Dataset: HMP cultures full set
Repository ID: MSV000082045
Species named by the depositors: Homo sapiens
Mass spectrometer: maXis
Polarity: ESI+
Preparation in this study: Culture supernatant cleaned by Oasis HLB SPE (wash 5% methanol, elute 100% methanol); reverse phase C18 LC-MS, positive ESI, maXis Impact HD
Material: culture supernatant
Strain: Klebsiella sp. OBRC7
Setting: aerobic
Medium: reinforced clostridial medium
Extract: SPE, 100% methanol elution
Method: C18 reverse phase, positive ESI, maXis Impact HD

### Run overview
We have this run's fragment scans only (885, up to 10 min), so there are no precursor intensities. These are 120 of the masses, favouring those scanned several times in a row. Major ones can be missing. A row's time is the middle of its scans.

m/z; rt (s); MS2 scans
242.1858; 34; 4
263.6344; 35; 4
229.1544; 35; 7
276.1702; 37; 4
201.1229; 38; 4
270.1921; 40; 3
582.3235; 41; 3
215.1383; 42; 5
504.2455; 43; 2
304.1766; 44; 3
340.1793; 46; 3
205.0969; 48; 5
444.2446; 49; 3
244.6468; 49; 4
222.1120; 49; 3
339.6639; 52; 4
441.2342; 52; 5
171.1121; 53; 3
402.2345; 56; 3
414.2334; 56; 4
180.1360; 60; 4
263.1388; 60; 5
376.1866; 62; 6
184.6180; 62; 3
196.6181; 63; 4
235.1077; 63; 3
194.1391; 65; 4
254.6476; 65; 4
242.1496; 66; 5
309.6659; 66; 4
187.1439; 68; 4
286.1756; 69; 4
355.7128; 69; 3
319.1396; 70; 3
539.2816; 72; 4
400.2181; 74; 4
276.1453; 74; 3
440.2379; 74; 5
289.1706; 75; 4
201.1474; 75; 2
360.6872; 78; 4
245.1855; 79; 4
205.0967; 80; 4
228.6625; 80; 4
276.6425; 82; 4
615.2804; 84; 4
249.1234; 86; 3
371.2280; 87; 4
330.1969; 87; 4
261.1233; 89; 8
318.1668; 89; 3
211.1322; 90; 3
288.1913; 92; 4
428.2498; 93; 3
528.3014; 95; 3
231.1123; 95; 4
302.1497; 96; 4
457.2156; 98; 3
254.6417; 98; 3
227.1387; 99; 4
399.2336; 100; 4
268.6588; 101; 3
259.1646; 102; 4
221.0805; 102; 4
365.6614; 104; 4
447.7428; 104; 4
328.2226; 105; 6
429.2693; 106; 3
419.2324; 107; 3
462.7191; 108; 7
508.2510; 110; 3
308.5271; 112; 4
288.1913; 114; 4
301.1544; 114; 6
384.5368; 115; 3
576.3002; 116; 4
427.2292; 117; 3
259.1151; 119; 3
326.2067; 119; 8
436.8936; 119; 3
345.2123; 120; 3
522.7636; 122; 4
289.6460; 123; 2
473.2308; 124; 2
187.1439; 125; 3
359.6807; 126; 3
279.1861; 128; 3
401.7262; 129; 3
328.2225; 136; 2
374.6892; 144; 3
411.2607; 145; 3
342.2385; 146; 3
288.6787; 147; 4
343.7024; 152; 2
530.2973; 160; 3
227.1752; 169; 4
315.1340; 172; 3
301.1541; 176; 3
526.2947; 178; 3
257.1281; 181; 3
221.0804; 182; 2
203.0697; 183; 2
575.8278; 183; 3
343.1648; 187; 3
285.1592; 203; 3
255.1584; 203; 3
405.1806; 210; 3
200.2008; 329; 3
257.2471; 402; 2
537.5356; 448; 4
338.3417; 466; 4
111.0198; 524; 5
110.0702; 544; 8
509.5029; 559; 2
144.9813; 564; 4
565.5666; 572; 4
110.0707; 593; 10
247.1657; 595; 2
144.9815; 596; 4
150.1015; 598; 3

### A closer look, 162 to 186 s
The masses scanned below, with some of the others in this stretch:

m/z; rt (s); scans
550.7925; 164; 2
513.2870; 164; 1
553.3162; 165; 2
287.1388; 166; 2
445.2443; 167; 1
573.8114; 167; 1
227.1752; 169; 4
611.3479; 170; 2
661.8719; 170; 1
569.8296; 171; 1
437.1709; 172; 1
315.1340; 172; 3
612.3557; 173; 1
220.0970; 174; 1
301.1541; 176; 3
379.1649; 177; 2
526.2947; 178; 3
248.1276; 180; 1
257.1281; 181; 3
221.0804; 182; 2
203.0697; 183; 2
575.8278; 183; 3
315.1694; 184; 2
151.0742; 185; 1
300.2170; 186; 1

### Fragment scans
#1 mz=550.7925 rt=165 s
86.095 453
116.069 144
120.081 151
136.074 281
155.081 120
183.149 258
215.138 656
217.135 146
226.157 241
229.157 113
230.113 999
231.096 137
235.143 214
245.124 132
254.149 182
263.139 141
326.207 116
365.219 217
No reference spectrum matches. Formula: undetermined. Fragments with one fitting formula: 116.069 C5H10NO2+, 86.095 C5H12N+. Possible markers: 86.095 (leucine or isoleucine immonium).

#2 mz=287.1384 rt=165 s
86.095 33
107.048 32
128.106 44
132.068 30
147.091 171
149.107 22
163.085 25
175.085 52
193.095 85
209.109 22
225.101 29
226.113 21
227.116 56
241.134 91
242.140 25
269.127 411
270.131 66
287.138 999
C16H19N2O3+; most likely C16H18N2O3 as [M+H]+. No structure assigned. Estimated probability 0.91.
Peaks:
  86.095 C5H12N+
  107.048 C7H7O+ (C9H12N2O2 lost)
  128.106 C7H14NO+ (C9H5NO2 lost)
  147.091 C9H11N2+ (C7H8O3 lost)
  149.107 C9H13N2+ (C7H6O3 lost)
  163.085 C9H11N2O+ (C7H8O2 lost)
  193.095 C10H13N2O2+ (C6H6O lost)
  225.101 C14H13N2O+ (C2H6O2 lost)
  227.116 C14H15N2O+ (C2H4O2 lost)
  241.134 C15H17N2O+ (CH2O2 lost)
  269.127 C16H17N2O2+ (H2O lost)
  287.138 C16H19N2O3+ (precursor)

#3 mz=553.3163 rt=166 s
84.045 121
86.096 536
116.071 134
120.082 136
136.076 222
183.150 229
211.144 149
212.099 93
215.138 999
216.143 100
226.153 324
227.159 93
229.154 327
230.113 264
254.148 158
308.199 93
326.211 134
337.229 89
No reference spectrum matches. Formula: undetermined. Fragments with one fitting formula: 136.076 C8H10NO+, 116.071 C5H10NO2+, 86.096 C5H12N+, 84.045 C4H6NO+. Possible markers: 136.076 (tyrosine immonium), 86.096 (leucine or isoleucine immonium).

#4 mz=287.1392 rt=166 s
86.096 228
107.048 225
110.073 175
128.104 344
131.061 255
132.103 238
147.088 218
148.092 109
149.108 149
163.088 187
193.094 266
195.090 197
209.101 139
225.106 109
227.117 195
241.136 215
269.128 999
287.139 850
C16H19N2O3+; most likely C16H18N2O3 as [M+H]+. No structure assigned. Estimated probability 0.97.
Peaks:
  86.096 C5H12N+
  107.048 C7H7O+ (C9H12N2O2 lost)
  195.090 C13H11N2+ (C3H8O3 lost)
  227.117 C14H15N2O+ (C2H4O2 lost)
  269.128 C16H17N2O2+ (H2O lost)
  287.139 C16H19N2O3+ (precursor)

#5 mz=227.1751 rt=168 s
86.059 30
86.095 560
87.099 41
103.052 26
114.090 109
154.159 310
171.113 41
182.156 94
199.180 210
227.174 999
C12H23N2O2+; most likely C12H22N2O2 as [M+H]+. No structure assigned. Estimated probability 0.97. Class: Carboxylic acids and derivatives.
Structure candidates for C12H22N2O2 [M+H]+, most likely first:
  Cyclo(L-leucyl-leucyl), CC(C)CC1NC(=O)C(CC(C)C)NC1=O (51%)
  Cyclo-(Leu-Ile), CCC(C)C1N=C(O)C(CC(C)C)N=C1O (4%)
  something else (45%)
Peaks:
  86.059 C4H8NO+ (C8H15NO lost)
  86.095 C5H12N+ (C7H11NO2 lost)
  114.090 C6H12NO+ (C6H11NO lost)
  154.159 C10H20N+ (C2H3NO2 lost)
  171.113 C8H15N2O2+ (C4H8 lost)
  199.180 C11H23N2O+ (CO lost)
  227.174 C12H23N2O2+ (precursor)

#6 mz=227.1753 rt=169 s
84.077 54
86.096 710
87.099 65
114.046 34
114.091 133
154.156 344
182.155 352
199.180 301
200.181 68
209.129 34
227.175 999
C12H23N2O2+; most likely C12H22N2O2 as [M+H]+. No structure assigned. Estimated probability 0.91. Class: Carboxylic acids and derivatives. A better scan would help confirm this.
Structure candidates for C12H22N2O2 [M+H]+, most likely first:
  Cyclo(L-leucyl-leucyl), CC(C)CC1NC(=O)C(CC(C)C)NC1=O (30%)
  Cyclo-(Leu-Ile), CCC(C)C1N=C(O)C(CC(C)C)N=C1O (9%)
  cyclo(L-isoleucyl-isoleucyl), CCC(C)C1NC(=O)C(C(C)CC)NC1=O (5%)
  something else (56%)
Peaks:
  86.096 C5H12N+ (C7H11NO2 lost)
  114.091 C6H12NO+ (C6H11NO lost)
  182.155 C11H20NO+ (CH3NO lost)
  199.180 C11H23N2O+ (CO lost)
  227.175 C12H23N2O2+ (precursor)

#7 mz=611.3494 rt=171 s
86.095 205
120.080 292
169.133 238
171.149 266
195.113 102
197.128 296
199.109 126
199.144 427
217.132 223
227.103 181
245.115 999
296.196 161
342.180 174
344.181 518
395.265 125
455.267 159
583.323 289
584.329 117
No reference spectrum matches. Formula: undetermined. Fragments with one fitting formula: 86.095 C5H12N+. Possible markers: 86.095 (leucine or isoleucine immonium).

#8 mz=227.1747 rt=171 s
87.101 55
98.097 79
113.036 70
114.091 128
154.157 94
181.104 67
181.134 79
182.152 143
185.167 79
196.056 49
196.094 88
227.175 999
Tentative composition C12H23N2O2+.

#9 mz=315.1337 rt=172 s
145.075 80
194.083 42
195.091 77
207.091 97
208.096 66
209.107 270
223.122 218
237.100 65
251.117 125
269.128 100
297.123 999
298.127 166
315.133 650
C17H19N2O4+; most likely C17H18N2O4 as [M+H]+. No structure assigned. Estimated probability 0.95.
Peaks:
  145.075 C9H9N2+ (C8H10O4 lost)
  195.091 C13H11N2+ (C4H8O4 lost)
  207.091 C14H11N2+ (C3H8O4 lost)
  208.096 C11H14NO3+ (C6H5NO lost)
  209.107 C14H13N2+ (C3H6O4 lost)
  223.122 C15H15N2+ (C2H4O4 lost)
  237.100 C15H13N2O+ (C2H6O3 lost)
  251.117 C16H15N2O+ (CH2O2 + H2O lost)
  269.128 C16H17N2O2+ (CH2O2 lost)
  297.123 C17H17N2O3+ (H2O lost)
  315.133 C17H19N2O4+ (precursor)

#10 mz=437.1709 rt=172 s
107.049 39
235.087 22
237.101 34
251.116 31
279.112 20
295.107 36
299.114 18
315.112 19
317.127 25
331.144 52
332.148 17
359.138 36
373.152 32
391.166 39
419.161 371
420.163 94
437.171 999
C24H25N2O6+; most likely C24H24N2O6 as [M+H]+. No structure assigned. Estimated probability 0.94.
Peaks:
  107.049 C7H7O+
  235.087 C15H11N2O+
  237.101 C15H13N2O+
  251.116 C16H15N2O+ (C8H10O5 lost)
  279.112 C17H15N2O2+ (C7H10O4 lost)
  295.107 C17H15N2O3+ (C7H10O3 lost)
  315.112 C20H15N2O2+ (C4H10O4 lost)
  317.127 C20H17N2O2+ (C4H8O4 lost)
  331.144 C21H19N2O2+ (C3H6O4 lost)
  359.138 C22H19N2O3+ (C2H6O3 lost)
  373.152 C23H21N2O3+ (CH2O2 + H2O lost)
  391.166 C23H23N2O4+ (CH2O2 lost)
  419.161 C24H23N2O5+ (H2O lost)
  437.171 C24H25N2O6+ (precursor)

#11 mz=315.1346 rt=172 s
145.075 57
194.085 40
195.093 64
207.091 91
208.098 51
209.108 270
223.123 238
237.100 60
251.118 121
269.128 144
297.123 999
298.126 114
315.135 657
C17H19N2O4+; most likely C17H18N2O4 as [M+H]+. No structure assigned. Estimated probability 0.95.
Peaks:
  145.075 C9H9N2+ (C8H10O4 lost)
  207.091 C14H11N2+ (C3H8O4 lost)
  209.108 C14H13N2+ (C3H6O4 lost)
  223.123 C15H15N2+ (C2H4O4 lost)
  237.100 C15H13N2O+ (C2H6O3 lost)
  251.118 C16H15N2O+ (CH2O2 + H2O lost)
  269.128 C16H17N2O2+ (CH2O2 lost)
  297.123 C17H17N2O3+ (H2O lost)
  315.135 C17H19N2O4+ (precursor)

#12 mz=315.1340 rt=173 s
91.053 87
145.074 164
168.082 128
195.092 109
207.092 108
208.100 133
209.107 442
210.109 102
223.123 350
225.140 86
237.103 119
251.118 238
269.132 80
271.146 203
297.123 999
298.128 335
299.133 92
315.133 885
C17H19N2O4+; most likely C17H18N2O4 as [M+H]+. No structure assigned. Estimated probability 0.93.
Peaks:
  91.053 C7H7+
  195.092 C13H11N2+ (C4H8O4 lost)
  207.092 C14H11N2+ (C3H8O4 lost)
  208.100 C14H12N2+•
  209.107 C14H13N2+ (C3H6O4 lost)
  223.123 C15H15N2+ (C2H4O4 lost)
  225.140 C15H17N2+ (C2H2O4 lost)
  237.103 C15H13N2O+ (C2H6O3 lost)
  251.118 C16H15N2O+ (CH2O2 + H2O lost)
  297.123 C17H17N2O3+ (H2O lost)
  315.133 C17H19N2O4+ (precursor)

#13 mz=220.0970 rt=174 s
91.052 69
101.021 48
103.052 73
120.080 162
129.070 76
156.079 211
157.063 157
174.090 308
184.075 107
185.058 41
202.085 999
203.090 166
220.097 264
Composition C12H14NO3+; not identified further. Estimated probability 0.99.
Peaks:
  129.070 C10H9+ (C2H5NO3 lost)
  156.079 C11H10N+ (CH2O2 + H2O lost)
  157.063 C11H9O+ (CH5NO2 lost)
  174.090 C11H12NO+ (CH2O2 lost)
  184.075 C12H10NO+ (2 H2O lost)
  185.058 C12H9O2+ (H2O + NH3 lost)
  202.085 C12H12NO2+ (H2O lost)
  220.097 C12H14NO3+ (precursor)

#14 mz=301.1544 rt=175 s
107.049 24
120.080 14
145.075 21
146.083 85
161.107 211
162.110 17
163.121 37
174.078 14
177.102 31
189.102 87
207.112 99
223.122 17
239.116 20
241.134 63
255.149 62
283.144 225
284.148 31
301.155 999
C17H21N2O3+; most likely C17H20N2O3 as [M+H]+. No structure assigned. Estimated probability 1.00.
Peaks:
  107.049 C7H7O+ (C10H14N2O2 lost)
  145.075 C9H9N2+ (C8H12O3 lost)
  146.083 C9H10N2+•
  161.107 C10H13N2+ (C7H8O3 lost)
  163.121 C10H15N2+ (C7H6O3 lost)
  177.102 C10H13N2O+ (C7H8O2 lost)
  189.102 C11H13N2O+ (C6H8O2 lost)
  207.112 C11H15N2O2+ (C6H6O lost)
  223.122 C15H15N2+ (C2H6O3 lost)
  239.116 C15H15N2O+ (C2H6O2 lost)
  241.134 C15H17N2O+ (C2H4O2 lost)
  255.149 C16H19N2O+ (CH2O2 lost)
  283.144 C17H19N2O2+ (H2O lost)
  301.155 C17H21N2O3+ (precursor)

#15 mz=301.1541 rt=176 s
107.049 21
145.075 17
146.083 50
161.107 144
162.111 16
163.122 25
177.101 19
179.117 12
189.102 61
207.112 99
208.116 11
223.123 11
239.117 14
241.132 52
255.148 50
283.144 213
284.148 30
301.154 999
C17H21N2O3+; most likely C17H20N2O3 as [M+H]+. No structure assigned. Estimated probability 1.00.
Peaks:
  107.049 C7H7O+ (C10H14N2O2 lost)
  145.075 C9H9N2+ (C8H12O3 lost)
  146.083 C9H10N2+•
  161.107 C10H13N2+ (C7H8O3 lost)
  163.122 C10H15N2+ (C7H6O3 lost)
  177.101 C10H13N2O+ (C7H8O2 lost)
  179.117 C10H15N2O+ (C7H6O2 lost)
  189.102 C11H13N2O+ (C6H8O2 lost)
  207.112 C11H15N2O2+ (C6H6O lost)
  223.123 C15H15N2+ (C2H6O3 lost)
  239.117 C15H15N2O+ (C2H6O2 lost)
  241.132 C15H17N2O+ (C2H4O2 lost)
  255.148 C16H19N2O+ (CH2O2 lost)
  283.144 C17H19N2O2+ (H2O lost)
  301.154 C17H21N2O3+ (precursor)

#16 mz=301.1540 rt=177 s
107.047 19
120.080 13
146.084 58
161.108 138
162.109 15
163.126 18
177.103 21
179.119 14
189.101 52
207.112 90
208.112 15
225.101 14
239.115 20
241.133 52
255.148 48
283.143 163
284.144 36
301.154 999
C17H21N2O3+; most likely C17H20N2O3 as [M+H]+. No structure assigned. Estimated probability 0.99.
Peaks:
  146.084 C9H10N2+•
  161.108 C10H13N2+ (C7H8O3 lost)
  177.103 C10H13N2O+ (C7H8O2 lost)
  189.101 C11H13N2O+ (C6H8O2 lost)
  207.112 C11H15N2O2+ (C6H6O lost)
  208.112 C15H14N+ (C2H7NO3 lost)
  225.101 C14H13N2O+ (C3H8O2 lost)
  241.133 C15H17N2O+ (C2H4O2 lost)
  255.148 C16H19N2O+ (CH2O2 lost)
  283.143 C17H19N2O2+ (H2O lost)
  301.154 C17H21N2O3+ (precursor)

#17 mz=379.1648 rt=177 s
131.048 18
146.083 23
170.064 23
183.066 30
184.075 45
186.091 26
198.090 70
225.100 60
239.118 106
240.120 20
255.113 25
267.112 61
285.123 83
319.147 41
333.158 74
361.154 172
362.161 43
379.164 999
C22H23N2O4+; most likely C22H22N2O4 as [M+H]+. No structure assigned. Estimated probability 0.79.
Peaks:
  131.048 C9H7O+
  146.083 C9H10N2+•
  183.066 C9H11O4+ (C13H12N2 lost)
  184.075 C12H10NO+ (C10H13NO3 lost)
  186.091 C12H12NO+ (C10H11NO3 lost)
  198.090 C13H12NO+ (C9H11NO3 lost)
  225.100 C14H13N2O+ (C8H10O3 lost)
  239.118 C15H15N2O+ (C7H8O3 lost)
  255.113 C15H15N2O2+ (C7H8O2 lost)
  267.112 C16H15N2O2+ (C6H8O2 lost)
  285.123 C16H17N2O3+ (C6H6O lost)
  333.158 C21H21N2O2+ (CH2O2 lost)
  361.154 C22H21N2O3+ (H2O lost)
  362.161 C22H22N2O3+•
  379.164 C22H23N2O4+ (precursor)

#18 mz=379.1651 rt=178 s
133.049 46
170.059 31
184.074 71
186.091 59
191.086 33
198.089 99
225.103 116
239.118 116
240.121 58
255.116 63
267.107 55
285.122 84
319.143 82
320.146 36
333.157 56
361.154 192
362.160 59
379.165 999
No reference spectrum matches. Ranked ion formulas (unconfirmed): C14H27N4O6S+, score 0.10. Precursor loses H2O to 361.154, CH2O2 to 333.157, C2H4O2 to 319.143.

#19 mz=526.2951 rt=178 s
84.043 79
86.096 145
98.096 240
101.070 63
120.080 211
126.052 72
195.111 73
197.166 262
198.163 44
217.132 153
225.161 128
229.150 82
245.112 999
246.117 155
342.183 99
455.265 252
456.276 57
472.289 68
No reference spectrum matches. Formula: undetermined. Fragments with one fitting formula: 101.070 C4H9N2O+, 98.096 C6H12N+, 86.096 C5H12N+.

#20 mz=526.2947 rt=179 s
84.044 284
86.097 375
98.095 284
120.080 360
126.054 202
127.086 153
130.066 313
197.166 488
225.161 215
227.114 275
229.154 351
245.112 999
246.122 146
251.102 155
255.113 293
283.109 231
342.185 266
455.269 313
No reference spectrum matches. Formula: undetermined. Fragments with one fitting formula: 98.095 C6H12N+, 86.097 C5H12N+, 84.044 C4H6NO+. Possible markers: 86.097 (leucine or isoleucine immonium), 84.044 (glutamate or glutamine fragment).

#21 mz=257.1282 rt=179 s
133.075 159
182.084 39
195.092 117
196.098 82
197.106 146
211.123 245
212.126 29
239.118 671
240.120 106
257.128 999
Composition C15H17N2O2+; not identified further. Estimated probability 1.00.
Peaks:
  133.075 C8H9N2+ (C7H8O2 lost)
  195.092 C13H11N2+ (C2H6O2 lost)
  196.098 C13H12N2+•
  197.106 C13H13N2+ (C2H4O2 lost)
  211.123 C14H15N2+ (CH2O2 lost)
  239.118 C15H15N2O+ (H2O lost)
  257.128 C15H17N2O2+ (precursor)

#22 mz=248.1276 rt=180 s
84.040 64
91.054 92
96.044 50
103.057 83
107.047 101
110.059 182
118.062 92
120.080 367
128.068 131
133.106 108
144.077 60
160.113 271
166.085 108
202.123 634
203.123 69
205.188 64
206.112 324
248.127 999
C14H18NO3+; most likely C14H17NO3 as [M+H]+. No structure assigned. Estimated probability 0.91. Class: Carboxylic acids and derivatives.
Peaks:
  91.054 C7H7+ (C7H11NO3 lost)
  96.044 C5H6NO+ (C9H12O2 lost)
  110.059 C6H8NO+ (C8H10O2 lost)
  166.085 C9H12NO2+ (C5H6O lost)
  202.123 C13H16NO+ (CH2O2 lost)
  248.127 C14H18NO3+ (precursor)

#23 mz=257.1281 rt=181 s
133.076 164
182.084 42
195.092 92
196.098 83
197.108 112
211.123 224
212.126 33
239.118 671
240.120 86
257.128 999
Composition C15H17N2O2+; not identified further. Estimated probability 1.00.
Peaks:
  133.076 C8H9N2+ (C7H8O2 lost)
  195.092 C13H11N2+ (C2H6O2 lost)
  196.098 C13H12N2+•
  197.108 C13H13N2+ (C2H4O2 lost)
  211.123 C14H15N2+ (CH2O2 lost)
  239.118 C15H15N2O+ (H2O lost)
  257.128 C15H17N2O2+ (precursor)

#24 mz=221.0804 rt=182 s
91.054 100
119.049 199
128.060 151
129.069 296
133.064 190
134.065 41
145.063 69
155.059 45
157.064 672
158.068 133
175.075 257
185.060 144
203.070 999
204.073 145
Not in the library, but it fragments like Dihydrocitrinone (Cc1c(O)c(C(=O)O)c(O)c2c1C(C)C(C)OC2=O) offset by -46.0055 = -CH2O2. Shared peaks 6, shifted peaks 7. Formula C12H12O4, [M+H]+. The link is tentative.
Peaks:
  91.054 C7H7+ (C5H6O4 lost)
  129.069 C10H9+ (C2H4O4 lost)
  133.064 C9H9O+ (C3H4O3 lost)
  157.064 C11H9O+ (CH2O2 + H2O lost)
  175.075 C11H11O2+ (CH2O2 lost)
  185.060 C12H9O2+ (2 H2O lost)
  203.070 C12H11O3+ (H2O lost)

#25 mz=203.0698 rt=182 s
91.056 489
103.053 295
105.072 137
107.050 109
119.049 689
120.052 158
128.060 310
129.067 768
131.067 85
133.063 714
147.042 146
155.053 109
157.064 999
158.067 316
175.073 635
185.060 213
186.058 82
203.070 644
Appears at about the same time as scan 24, and together they fit one molecule, C12H12O4, as [M+H]+ there and [M+H-H2O]+ here. That would make the ion C12H11O3+.

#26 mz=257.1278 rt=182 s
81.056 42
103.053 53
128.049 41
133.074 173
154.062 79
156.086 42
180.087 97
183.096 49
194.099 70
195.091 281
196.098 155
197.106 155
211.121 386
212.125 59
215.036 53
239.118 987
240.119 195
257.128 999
Composition C15H17N2O2+; not identified further. Estimated probability 1.00.
Peaks:
  103.053 C8H7+ (C7H10N2O2 lost)
  128.049 C9H6N+ (C6H11NO2 lost)
  195.091 C13H11N2+ (C2H6O2 lost)
  196.098 C13H12N2+•
  197.106 C13H13N2+ (C2H4O2 lost)
  211.121 C14H15N2+ (CH2O2 lost)
  239.118 C15H15N2O+ (H2O lost)
  257.128 C15H17N2O2+ (precursor)

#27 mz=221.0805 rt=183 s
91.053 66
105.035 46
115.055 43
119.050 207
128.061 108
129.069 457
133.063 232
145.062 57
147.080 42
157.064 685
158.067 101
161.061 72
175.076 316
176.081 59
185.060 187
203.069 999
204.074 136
C12H13O4+; most likely C12H12O4 as [M+H]+. No structure assigned. Estimated probability 0.94.
Peaks:
  91.053 C7H7+ (C5H6O4 lost)
  115.055 C9H7+ (C3H6O4 lost)
  119.050 C8H7O+ (C4H6O3 lost)
  128.061 C10H8+•
  129.069 C10H9+ (C2H4O4 lost)
  147.080 C10H11O+ (C2H2O3 lost)
  157.064 C11H9O+ (CH2O2 + H2O lost)
  175.076 C11H11O2+ (CH2O2 lost)
  185.060 C12H9O2+ (2 H2O lost)
  203.069 C12H11O3+ (H2O lost)

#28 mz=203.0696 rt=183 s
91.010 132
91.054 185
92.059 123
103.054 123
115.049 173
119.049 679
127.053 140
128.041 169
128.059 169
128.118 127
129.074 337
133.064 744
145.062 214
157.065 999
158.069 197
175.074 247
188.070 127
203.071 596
Comes out with scan 24, and the two masses fit one molecule, C12H12O4, as [M+H]+ there and [M+H-H2O]+ here. So this ion is probably C12H11O3+.
Structure candidates for C12H10O3 [M+H]+, most likely first:
  2-Naphthoxyacetic acid, O=C(O)COc1ccc2ccccc2c1 (7%)
  3-hydroxychimaphilin, CC1=C(O)c2cc(C)ccc2C(=O)C1=O (4%)
  something else (89%)
Peaks:
  91.054 C7H7+ (C5H4O3 lost)
  103.054 C8H7+ (C4H4O3 lost)
  119.049 C8H7O+ (C4H4O2 lost)
  127.053 C10H7+ (C2H4O3 lost)
  133.064 C9H9O+ (C3H2O2 lost)
  157.065 C11H9O+ (CH2O2 lost)
  175.074 C11H11O2+ (CO lost)
  203.071 C12H11O3+ (precursor)

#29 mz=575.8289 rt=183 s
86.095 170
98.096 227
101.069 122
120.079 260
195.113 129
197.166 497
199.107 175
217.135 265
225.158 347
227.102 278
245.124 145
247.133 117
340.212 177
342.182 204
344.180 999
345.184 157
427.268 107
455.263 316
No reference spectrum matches. Formula: undetermined. Fragments with one fitting formula: 98.096 C6H12N+, 86.095 C5H12N+. Possible markers: 86.095 (leucine or isoleucine immonium).

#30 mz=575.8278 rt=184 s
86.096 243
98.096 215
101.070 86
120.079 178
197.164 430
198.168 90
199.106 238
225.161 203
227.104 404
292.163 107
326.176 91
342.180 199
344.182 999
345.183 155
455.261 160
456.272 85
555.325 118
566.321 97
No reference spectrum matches. Formula: undetermined. Fragments with one fitting formula: 101.070 C4H9N2O+, 98.096 C6H12N+, 86.096 C5H12N+. Possible markers: 86.096 (leucine or isoleucine immonium).

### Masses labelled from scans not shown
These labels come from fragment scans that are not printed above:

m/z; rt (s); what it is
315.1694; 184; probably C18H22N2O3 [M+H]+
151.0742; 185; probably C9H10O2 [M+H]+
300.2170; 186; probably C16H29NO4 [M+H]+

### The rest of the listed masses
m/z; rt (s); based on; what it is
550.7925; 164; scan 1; no label
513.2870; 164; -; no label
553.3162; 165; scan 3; no label
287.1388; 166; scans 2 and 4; probably C16H18N2O3 [M+H]+
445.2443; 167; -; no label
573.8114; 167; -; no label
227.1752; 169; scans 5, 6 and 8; probably C12H22N2O2 [M+H]+
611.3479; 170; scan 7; no label
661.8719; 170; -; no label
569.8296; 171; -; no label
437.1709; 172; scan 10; probably C24H24N2O6 [M+H]+
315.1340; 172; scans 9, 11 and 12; probably C17H18N2O4 [M+H]+
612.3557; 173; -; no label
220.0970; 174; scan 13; C12H14NO3+
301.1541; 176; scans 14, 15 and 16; probably C17H20N2O3 [M+H]+
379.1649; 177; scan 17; probably C22H22N2O4 [M+H]+
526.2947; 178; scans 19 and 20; no label
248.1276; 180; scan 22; probably C14H17NO3 [M+H]+
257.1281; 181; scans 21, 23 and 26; C15H17N2O2+
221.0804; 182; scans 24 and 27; probably C12H12O4 [M+H]+
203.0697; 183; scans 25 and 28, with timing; probably [M+H-H2O]+ of the molecule that gives 221.0804 (C12H12O4)
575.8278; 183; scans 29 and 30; no label

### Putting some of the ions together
- At 182 s, 2 masses probably come from one molecule, C12H12O4: 221.0804 [M+H]+ and 203.0697 [M+H-H2O]+.